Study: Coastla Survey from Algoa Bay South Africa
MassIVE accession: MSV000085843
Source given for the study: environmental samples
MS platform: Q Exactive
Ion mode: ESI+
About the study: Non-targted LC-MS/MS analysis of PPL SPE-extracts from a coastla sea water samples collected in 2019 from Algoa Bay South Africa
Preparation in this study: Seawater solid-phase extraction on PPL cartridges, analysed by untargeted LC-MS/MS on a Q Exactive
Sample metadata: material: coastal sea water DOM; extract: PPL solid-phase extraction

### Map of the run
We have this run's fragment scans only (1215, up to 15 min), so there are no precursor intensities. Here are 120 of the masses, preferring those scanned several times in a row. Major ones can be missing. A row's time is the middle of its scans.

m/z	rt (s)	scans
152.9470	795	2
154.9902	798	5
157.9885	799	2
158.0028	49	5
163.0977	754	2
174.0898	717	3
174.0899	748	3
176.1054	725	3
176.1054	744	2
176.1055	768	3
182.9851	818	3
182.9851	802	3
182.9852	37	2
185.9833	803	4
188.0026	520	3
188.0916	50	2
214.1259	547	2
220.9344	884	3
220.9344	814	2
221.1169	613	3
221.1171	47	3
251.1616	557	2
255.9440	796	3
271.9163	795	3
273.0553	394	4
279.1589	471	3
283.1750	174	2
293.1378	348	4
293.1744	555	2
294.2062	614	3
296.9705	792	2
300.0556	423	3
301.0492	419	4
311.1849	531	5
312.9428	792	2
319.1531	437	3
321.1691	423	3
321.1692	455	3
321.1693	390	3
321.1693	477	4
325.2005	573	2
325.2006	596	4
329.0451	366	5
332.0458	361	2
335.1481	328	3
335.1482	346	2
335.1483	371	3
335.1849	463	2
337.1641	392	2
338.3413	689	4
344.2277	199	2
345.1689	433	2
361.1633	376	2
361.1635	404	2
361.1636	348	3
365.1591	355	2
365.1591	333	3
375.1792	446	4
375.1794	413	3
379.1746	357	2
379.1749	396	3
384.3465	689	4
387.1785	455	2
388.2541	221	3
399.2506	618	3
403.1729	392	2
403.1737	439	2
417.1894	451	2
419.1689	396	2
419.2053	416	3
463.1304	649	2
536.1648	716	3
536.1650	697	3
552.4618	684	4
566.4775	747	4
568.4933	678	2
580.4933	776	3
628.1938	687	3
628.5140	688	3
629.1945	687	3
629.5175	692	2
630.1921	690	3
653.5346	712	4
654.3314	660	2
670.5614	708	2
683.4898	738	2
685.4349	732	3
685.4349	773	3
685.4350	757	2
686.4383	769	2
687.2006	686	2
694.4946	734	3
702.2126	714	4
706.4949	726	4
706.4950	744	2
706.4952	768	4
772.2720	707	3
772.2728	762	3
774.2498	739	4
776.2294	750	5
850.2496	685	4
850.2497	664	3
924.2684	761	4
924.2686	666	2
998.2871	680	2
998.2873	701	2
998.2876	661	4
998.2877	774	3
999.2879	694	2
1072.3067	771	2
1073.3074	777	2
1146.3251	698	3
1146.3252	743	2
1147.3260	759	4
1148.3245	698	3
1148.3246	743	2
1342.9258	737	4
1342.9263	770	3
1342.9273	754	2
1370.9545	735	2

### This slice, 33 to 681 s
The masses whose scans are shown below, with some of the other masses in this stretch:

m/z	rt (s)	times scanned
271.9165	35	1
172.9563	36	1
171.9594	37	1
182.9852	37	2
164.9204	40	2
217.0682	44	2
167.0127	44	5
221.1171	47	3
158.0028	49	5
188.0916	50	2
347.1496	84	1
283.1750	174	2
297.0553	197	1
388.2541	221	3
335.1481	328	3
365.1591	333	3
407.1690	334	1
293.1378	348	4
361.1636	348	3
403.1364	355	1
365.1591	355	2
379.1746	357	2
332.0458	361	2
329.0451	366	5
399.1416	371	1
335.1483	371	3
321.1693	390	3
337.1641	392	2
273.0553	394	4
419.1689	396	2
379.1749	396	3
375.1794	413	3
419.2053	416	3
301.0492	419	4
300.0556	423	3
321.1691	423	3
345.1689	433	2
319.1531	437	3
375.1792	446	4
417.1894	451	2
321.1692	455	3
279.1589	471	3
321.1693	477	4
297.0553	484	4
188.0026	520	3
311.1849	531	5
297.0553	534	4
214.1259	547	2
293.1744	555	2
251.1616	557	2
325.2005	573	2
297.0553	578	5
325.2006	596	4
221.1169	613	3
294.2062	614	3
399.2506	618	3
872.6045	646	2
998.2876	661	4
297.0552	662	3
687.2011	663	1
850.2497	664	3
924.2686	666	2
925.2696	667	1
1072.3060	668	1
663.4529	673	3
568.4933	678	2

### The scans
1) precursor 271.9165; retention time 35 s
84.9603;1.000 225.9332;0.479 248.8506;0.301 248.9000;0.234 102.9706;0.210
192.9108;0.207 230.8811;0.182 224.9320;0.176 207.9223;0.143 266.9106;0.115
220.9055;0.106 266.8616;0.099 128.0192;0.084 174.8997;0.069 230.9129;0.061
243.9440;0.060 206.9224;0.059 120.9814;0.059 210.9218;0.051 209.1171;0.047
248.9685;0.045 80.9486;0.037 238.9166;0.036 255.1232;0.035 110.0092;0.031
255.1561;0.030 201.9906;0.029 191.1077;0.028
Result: Likely inorganic or metal-containing ion. (p = 0.80)

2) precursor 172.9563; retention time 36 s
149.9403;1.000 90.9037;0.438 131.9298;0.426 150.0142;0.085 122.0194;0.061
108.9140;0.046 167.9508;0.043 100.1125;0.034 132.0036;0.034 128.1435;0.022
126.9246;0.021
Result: Likely inorganic or metal-containing ion. (p = 0.80)

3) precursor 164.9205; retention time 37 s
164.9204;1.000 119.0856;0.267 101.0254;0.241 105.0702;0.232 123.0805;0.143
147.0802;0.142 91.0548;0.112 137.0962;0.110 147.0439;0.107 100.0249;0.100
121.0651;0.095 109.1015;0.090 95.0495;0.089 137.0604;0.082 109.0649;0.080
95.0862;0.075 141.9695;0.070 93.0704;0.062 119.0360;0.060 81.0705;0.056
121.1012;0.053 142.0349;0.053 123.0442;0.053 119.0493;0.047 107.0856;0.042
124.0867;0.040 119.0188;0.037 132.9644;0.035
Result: No annotation.

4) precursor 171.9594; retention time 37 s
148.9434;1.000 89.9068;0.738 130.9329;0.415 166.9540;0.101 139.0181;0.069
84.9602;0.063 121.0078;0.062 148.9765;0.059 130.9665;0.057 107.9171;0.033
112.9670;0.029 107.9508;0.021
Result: Likely inorganic or metal-containing ion. (p = 0.80)

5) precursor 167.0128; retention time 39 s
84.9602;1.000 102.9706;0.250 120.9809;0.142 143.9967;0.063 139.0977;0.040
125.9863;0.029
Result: Likely inorganic or metal-containing ion. (p = 0.80)

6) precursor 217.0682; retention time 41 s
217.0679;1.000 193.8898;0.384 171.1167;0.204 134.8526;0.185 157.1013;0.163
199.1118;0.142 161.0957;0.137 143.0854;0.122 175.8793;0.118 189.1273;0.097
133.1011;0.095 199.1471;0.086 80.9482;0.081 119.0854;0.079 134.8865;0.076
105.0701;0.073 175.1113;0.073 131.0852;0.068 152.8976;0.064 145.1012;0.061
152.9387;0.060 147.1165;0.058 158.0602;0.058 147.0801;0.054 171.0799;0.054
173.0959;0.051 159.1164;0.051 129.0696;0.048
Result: Likely inorganic or metal-containing ion. A better scan would help confirm this. (p = 0.78)

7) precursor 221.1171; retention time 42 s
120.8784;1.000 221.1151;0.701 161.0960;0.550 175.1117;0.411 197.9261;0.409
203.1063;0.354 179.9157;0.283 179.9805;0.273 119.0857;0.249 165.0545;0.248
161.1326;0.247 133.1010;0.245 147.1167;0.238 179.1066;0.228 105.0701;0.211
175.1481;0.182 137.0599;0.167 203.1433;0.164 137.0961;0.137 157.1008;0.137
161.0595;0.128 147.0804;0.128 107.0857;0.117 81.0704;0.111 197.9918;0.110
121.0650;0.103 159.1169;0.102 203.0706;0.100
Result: Losses from the precursor: H2O to 203.1063, CH2O2 to 175.1117, C4H8 to 165.0545, C2H4O2 to 161.0960. Low-mass fragments fit 161.1326 C12H17+, 159.1169 C12H15+, 157.1008 C12H13+, 147.1167 C11H15+, 137.0961 C9H13O+, 137.0599 C8H9O2+, 133.1010 C10H13+, 121.0650 C8H9O+, 119.0857 C9H11+, 107.0857 C8H11+, 105.0701 C8H9+.

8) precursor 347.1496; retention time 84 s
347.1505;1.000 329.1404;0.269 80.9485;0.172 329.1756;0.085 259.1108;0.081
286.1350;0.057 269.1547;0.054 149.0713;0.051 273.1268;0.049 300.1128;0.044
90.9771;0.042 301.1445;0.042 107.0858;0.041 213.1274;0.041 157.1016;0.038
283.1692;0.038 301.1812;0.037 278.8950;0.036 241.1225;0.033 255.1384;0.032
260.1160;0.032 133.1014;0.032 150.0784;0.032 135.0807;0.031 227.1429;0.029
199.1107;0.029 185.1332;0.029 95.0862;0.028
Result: Losses from the precursor: H2O to 329.1404, CH2O2 to 301.1445. Low-mass fragments fit 157.1016 C12H13+, 135.0807 C9H11O+, 133.1014 C10H13+, 107.0858 C8H11+.

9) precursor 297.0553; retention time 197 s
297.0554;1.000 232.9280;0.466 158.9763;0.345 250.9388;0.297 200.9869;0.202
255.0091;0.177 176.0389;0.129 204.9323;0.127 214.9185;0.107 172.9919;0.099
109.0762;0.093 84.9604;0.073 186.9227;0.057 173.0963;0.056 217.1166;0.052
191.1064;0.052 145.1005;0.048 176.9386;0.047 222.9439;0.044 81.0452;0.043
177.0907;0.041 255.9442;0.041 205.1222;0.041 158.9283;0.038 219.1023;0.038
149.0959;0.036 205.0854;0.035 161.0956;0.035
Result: The ion is C14H15Cl2N2O+. (p = 1.00).
Peaks: 81.0452 C4H5N2+; 84.9604 CH3Cl2+; 109.0762 C6H9N2+ loss of C8H6Cl2O; 145.1005 C11H13+ loss of C3H2Cl2N2O; 149.0959 C10H13O+ loss of C4H2Cl2N2; 158.9763 C7H5Cl2+ loss of C7H10N2O; 161.0956 C11H13O+ loss of C3H2Cl2N2; 172.9919 C8H7Cl2+ loss of C6H8N2O; 173.0963 C12H13O+ loss of C2H2Cl2N2; 176.0389 C11H9Cl+•; 200.9869 C9H7Cl2O+ loss of C5H8N2; 255.0091 C11H9Cl2N2O+ loss of C3H6; 297.0554 C14H15Cl2N2O+ (precursor)

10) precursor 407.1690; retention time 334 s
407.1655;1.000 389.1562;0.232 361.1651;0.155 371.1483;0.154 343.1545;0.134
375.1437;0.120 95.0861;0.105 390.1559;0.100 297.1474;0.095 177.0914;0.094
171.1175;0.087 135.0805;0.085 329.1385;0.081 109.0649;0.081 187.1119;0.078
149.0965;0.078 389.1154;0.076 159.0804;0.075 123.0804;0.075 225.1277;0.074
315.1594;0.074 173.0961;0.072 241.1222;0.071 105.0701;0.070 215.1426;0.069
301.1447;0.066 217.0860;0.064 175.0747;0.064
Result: Losses from the precursor: CH4O to 375.1437, 2 H2O to 371.1483, CH2O2 to 361.1651, CH2O2 + H2O to 343.1545. Low-mass fragments fit 149.0965 C10H13O+, 135.0805 C9H11O+, 123.0804 C8H11O+, 109.0649 C7H9O+, 105.0701 C8H9+.

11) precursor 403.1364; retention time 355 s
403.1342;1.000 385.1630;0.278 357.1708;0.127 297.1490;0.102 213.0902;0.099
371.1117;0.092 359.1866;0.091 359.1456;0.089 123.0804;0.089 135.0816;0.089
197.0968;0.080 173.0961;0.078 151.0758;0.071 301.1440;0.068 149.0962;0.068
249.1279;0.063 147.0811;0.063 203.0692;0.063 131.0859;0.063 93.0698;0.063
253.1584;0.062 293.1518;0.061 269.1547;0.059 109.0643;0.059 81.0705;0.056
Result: Losses from the precursor: CH4O to 371.1117. Low-mass fragments fit 151.0758 C9H11O2+, 149.0962 C10H13O+, 131.0859 C10H11+, 123.0804 C8H11O+, 93.0698 C7H9+.

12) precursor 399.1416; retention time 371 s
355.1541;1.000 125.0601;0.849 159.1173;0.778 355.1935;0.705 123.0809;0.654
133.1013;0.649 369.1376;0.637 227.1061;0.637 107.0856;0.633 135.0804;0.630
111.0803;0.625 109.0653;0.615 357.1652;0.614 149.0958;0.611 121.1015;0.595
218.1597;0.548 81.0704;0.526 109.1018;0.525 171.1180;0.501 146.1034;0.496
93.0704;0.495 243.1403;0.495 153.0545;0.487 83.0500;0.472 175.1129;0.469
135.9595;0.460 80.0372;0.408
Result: Likely formula C20H24O7 ([M+Na]+, ion C20H24NaO7+). Another ion of the same compound would help confirm this. (p = 0.73).
Peaks: 81.0704 C6H9+; 83.0500 C5H7O+; 93.0704 C7H9+; 107.0856 C8H11+; 109.0653 C7H9O+; 109.1018 C8H13+; 111.0803 C7H11O+; 121.1015 C9H13+; 123.0809 C8H11O+; 125.0601 C7H9O2+; 133.1013 C10H13+; 135.0804 C9H11O+; 149.0958 C10H13O+; 153.0545 C8H9O3+; 159.1173 C12H15+; 227.1061 C15H15O2+ loss of C5H9NaO5

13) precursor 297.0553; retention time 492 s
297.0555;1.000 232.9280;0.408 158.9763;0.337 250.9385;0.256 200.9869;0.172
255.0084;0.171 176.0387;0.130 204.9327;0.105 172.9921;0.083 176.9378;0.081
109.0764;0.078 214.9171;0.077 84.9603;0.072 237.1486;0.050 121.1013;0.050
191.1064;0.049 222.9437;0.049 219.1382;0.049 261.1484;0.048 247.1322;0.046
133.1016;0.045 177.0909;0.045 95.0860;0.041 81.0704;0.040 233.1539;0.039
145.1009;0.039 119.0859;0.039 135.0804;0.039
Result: The ion is C14H15Cl2N2O+.

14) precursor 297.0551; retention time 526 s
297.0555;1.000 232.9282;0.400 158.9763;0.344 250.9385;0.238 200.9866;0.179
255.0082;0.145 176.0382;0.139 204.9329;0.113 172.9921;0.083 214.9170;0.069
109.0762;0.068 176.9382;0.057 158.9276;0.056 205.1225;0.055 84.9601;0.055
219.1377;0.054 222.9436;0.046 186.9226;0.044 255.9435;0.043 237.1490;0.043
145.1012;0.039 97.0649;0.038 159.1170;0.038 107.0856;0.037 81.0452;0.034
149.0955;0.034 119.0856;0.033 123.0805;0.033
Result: The ion is C14H15Cl2N2O+.

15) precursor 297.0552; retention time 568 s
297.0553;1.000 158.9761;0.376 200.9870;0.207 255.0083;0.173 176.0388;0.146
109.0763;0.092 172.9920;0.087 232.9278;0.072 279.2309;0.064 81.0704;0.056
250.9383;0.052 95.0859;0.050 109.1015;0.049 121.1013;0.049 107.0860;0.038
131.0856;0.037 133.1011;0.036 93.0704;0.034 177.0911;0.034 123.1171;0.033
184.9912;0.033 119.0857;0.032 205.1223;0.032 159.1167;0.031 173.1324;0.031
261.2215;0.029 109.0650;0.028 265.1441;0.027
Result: Likely imazalil, C=CCOC(Cn1ccnc1)c1ccc(Cl)cc1Cl (C14H14Cl2N2O, [M+H]+). A better scan would help confirm this. (p = 0.84).
Peaks: 81.0704 C6H9+; 93.0704 C7H9+; 95.0859 C7H11+; 107.0860 C8H11+ loss of C6H4Cl2N2O; 109.0650 C7H9O+ loss of C7H6Cl2N2; 109.0763 C6H9N2+ loss of C8H6Cl2O; 109.1015 C8H13+ loss of C6H2Cl2N2O; 119.0857 C9H11+ loss of C5H4Cl2N2O; 121.1013 C9H13+ loss of C5H2Cl2N2O; 131.0856 C10H11+ loss of C4H4Cl2N2O; 133.1011 C10H13+ loss of C4H2Cl2N2O; 158.9761 C7H5Cl2+ loss of C7H10N2O; 159.1167 C12H15+ loss of C2Cl2N2O; 172.9920 C8H7Cl2+ loss of C6H8N2O; 176.0388 C11H9Cl+•; 184.9912 C9H7Cl2+ loss of C5H8N2O; 200.9870 C9H7Cl2O+ loss of C5H8N2; 255.0083 C11H9Cl2N2O+ loss of C3H6; 297.0553 C14H15Cl2N2O+ (precursor)
Structure candidates for C14H14Cl2N2O [M+H]+, most likely first: imazalil, C=CCOC(Cn1ccnc1)c1ccc(Cl)cc1Cl: 0.84; something else: 0.16

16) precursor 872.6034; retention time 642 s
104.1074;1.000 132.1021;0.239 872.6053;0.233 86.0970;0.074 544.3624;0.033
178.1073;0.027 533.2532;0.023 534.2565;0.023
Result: Tentative composition C54H82NO8+.
Peaks: 86.0970 C5H12N+; 104.1074 C5H14NO+; 132.1021 C6H14NO2+; 872.6053 C54H82NO8+ (precursor)

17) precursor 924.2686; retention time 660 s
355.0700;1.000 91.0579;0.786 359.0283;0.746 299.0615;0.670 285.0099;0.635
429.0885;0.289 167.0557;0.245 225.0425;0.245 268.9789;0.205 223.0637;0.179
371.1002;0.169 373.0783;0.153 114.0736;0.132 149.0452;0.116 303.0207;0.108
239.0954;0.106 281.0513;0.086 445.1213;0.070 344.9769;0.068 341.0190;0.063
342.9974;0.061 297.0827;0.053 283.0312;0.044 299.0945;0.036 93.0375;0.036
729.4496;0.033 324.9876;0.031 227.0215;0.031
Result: Likely siloxane background ion. (p = 0.95)

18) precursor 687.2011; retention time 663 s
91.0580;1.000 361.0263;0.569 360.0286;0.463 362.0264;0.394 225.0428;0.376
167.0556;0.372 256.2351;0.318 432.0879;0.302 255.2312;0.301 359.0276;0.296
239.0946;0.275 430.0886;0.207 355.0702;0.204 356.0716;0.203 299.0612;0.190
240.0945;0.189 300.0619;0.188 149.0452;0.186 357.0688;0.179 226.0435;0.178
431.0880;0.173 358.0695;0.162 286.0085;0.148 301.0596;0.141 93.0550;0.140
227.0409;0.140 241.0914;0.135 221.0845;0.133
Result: Low-mass fragments fit 93.0550 C3H9O3+.

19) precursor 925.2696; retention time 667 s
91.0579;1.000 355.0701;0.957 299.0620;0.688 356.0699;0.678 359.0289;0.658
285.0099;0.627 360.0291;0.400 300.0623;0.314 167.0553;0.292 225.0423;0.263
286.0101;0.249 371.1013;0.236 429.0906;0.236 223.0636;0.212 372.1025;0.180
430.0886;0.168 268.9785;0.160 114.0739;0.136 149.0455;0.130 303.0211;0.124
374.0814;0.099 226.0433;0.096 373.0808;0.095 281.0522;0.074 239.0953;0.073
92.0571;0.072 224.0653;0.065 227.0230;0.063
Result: Likely siloxane background ion. (p = 0.95)

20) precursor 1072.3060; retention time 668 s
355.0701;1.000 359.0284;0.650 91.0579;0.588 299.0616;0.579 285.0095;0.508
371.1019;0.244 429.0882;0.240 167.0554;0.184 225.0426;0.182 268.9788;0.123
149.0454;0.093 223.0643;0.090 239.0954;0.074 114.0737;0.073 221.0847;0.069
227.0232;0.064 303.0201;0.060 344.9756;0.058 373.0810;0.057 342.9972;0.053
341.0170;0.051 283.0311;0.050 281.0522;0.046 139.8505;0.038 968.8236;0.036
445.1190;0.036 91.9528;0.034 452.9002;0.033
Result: Likely siloxane background ion. (p = 0.95)

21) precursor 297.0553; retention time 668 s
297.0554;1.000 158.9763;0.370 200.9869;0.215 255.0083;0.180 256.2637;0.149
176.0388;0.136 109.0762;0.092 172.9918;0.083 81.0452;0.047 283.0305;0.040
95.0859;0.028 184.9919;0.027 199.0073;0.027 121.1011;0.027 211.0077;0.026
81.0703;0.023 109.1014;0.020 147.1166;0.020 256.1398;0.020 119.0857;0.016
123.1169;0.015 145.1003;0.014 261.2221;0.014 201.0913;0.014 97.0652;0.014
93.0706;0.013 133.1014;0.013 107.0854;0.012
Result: Formula C14H14Cl2N2O, ion [M+H]+. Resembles imazalil (C=CCOC(Cn1ccnc1)c1ccc(Cl)cc1Cl) but not peak for peak; possibly an isomer.
Peaks: 81.0452 C4H5N2+; 109.0762 C6H9N2+ loss of C8H6Cl2O; 158.9763 C7H5Cl2+ loss of C7H10N2O; 172.9918 C8H7Cl2+ loss of C6H8N2O; 176.0388 C11H9Cl+•; 184.9919 C9H7Cl2+ loss of C5H8N2O; 199.0073 C10H9Cl2+ loss of C4H6N2O; 200.9869 C9H7Cl2O+ loss of C5H8N2; 211.0077 C11H9Cl2+ loss of C3H6N2O; 255.0083 C11H9Cl2N2O+ loss of C3H6; 297.0554 C14H15Cl2N2O+ (precursor)

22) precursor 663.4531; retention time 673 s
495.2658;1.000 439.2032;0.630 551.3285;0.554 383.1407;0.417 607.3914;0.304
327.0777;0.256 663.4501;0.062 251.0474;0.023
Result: [M+H]+ of Tris(2,4-di-tert-butylphenyl)phosphate (C42H63O4P); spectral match. CC(C)(C)c1ccc(OP(=O)(Oc2ccc(C(C)(C)C)cc2C(C)(C)C)Oc2ccc(C(C)(C)C)cc2C(C)(C)C)c(C(C)(C)C)c1.
Peaks: 383.1407 C22H24O4P+; 439.2032 C26H32O4P+; 495.2658 C30H40O4P+ loss of C12H24; 551.3285 C34H48O4P+ loss of C8H16; 607.3914 C38H56O4P+ loss of C4H8; 663.4501 C42H64O4P+ (precursor)

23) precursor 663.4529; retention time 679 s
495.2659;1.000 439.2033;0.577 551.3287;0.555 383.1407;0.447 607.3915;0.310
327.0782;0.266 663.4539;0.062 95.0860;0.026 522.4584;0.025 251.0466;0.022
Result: [M+H]+ of C42H63O4P. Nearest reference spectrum Tris(2,4-di-tert-butylphenyl)phosphate, CC(C)(C)c1ccc(OP(=O)(Oc2ccc(C(C)(C)C)cc2C(C)(C)C)Oc2ccc(C(C)(C)C)cc2C(C)(C)C)c(C(C)(C)C)c1; the fit is partial, so an isomer is as likely.
Peaks: 383.1407 C22H24O4P+; 439.2033 C26H32O4P+; 495.2659 C30H40O4P+ loss of C12H24; 551.3287 C34H48O4P+ loss of C8H16; 607.3915 C38H56O4P+ loss of C4H8; 663.4539 C42H64O4P+ (precursor)

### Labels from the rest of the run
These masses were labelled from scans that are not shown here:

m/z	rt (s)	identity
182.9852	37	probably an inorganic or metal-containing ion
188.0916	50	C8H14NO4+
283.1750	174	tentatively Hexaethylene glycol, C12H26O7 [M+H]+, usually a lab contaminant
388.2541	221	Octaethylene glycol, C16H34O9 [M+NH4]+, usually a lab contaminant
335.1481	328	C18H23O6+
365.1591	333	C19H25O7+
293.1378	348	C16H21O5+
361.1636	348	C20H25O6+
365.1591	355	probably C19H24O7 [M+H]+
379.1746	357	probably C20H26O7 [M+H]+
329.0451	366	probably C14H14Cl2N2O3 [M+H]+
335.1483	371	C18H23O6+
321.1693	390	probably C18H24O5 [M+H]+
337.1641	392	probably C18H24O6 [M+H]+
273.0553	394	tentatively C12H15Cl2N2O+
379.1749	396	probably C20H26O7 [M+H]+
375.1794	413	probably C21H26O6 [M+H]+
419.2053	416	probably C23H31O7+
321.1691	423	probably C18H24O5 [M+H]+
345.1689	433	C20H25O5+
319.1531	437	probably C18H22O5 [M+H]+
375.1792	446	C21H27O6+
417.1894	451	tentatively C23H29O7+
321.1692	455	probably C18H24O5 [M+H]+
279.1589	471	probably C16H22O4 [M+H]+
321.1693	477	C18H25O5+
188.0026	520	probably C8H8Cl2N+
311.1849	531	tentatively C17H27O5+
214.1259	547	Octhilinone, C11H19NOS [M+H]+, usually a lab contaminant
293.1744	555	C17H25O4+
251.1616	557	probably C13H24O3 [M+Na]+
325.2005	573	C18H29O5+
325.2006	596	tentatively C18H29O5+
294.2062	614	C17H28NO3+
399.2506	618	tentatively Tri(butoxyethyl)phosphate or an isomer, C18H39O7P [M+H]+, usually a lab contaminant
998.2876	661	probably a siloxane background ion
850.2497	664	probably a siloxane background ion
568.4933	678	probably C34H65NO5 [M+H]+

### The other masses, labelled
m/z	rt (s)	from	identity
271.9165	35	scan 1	probably an inorganic or metal-containing ion
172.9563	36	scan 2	probably an inorganic or metal-containing ion
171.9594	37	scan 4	probably an inorganic or metal-containing ion
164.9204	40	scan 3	no label
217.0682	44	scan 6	probably an inorganic or metal-containing ion
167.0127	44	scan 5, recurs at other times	probably an inorganic or metal-containing ion (perhaps background, or a peak's tail)
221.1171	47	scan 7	no label
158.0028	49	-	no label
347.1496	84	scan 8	no label
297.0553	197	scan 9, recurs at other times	C14H15Cl2N2O+ (perhaps background, or a peak's tail)
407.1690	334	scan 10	no label
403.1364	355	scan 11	no label
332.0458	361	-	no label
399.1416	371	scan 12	probably C20H24O7 [M+Na]+
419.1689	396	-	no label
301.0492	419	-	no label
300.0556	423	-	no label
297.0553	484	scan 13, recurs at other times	probably C14H15Cl2N2O+ (perhaps background, or a peak's tail)
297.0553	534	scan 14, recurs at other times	probably C14H15Cl2N2O+ (perhaps background, or a peak's tail)
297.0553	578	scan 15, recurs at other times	likely imazalil, C14H14Cl2N2O [M+H]+ (perhaps background, or a peak's tail)
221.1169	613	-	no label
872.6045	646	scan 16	tentatively C54H82NO8+
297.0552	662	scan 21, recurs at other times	tentatively imazalil or an isomer, C14H14Cl2N2O [M+H]+ (perhaps background, or a peak's tail)
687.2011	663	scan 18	no label
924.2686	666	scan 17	probably a siloxane background ion
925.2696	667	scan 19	probably a siloxane background ion
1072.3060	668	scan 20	probably a siloxane background ion
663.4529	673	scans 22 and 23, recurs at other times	putatively Tris(2,4-di-tert-butylphenyl)phosphate, C42H63O4P [M+H]+, usually a lab contaminant (perhaps background, or a peak's tail)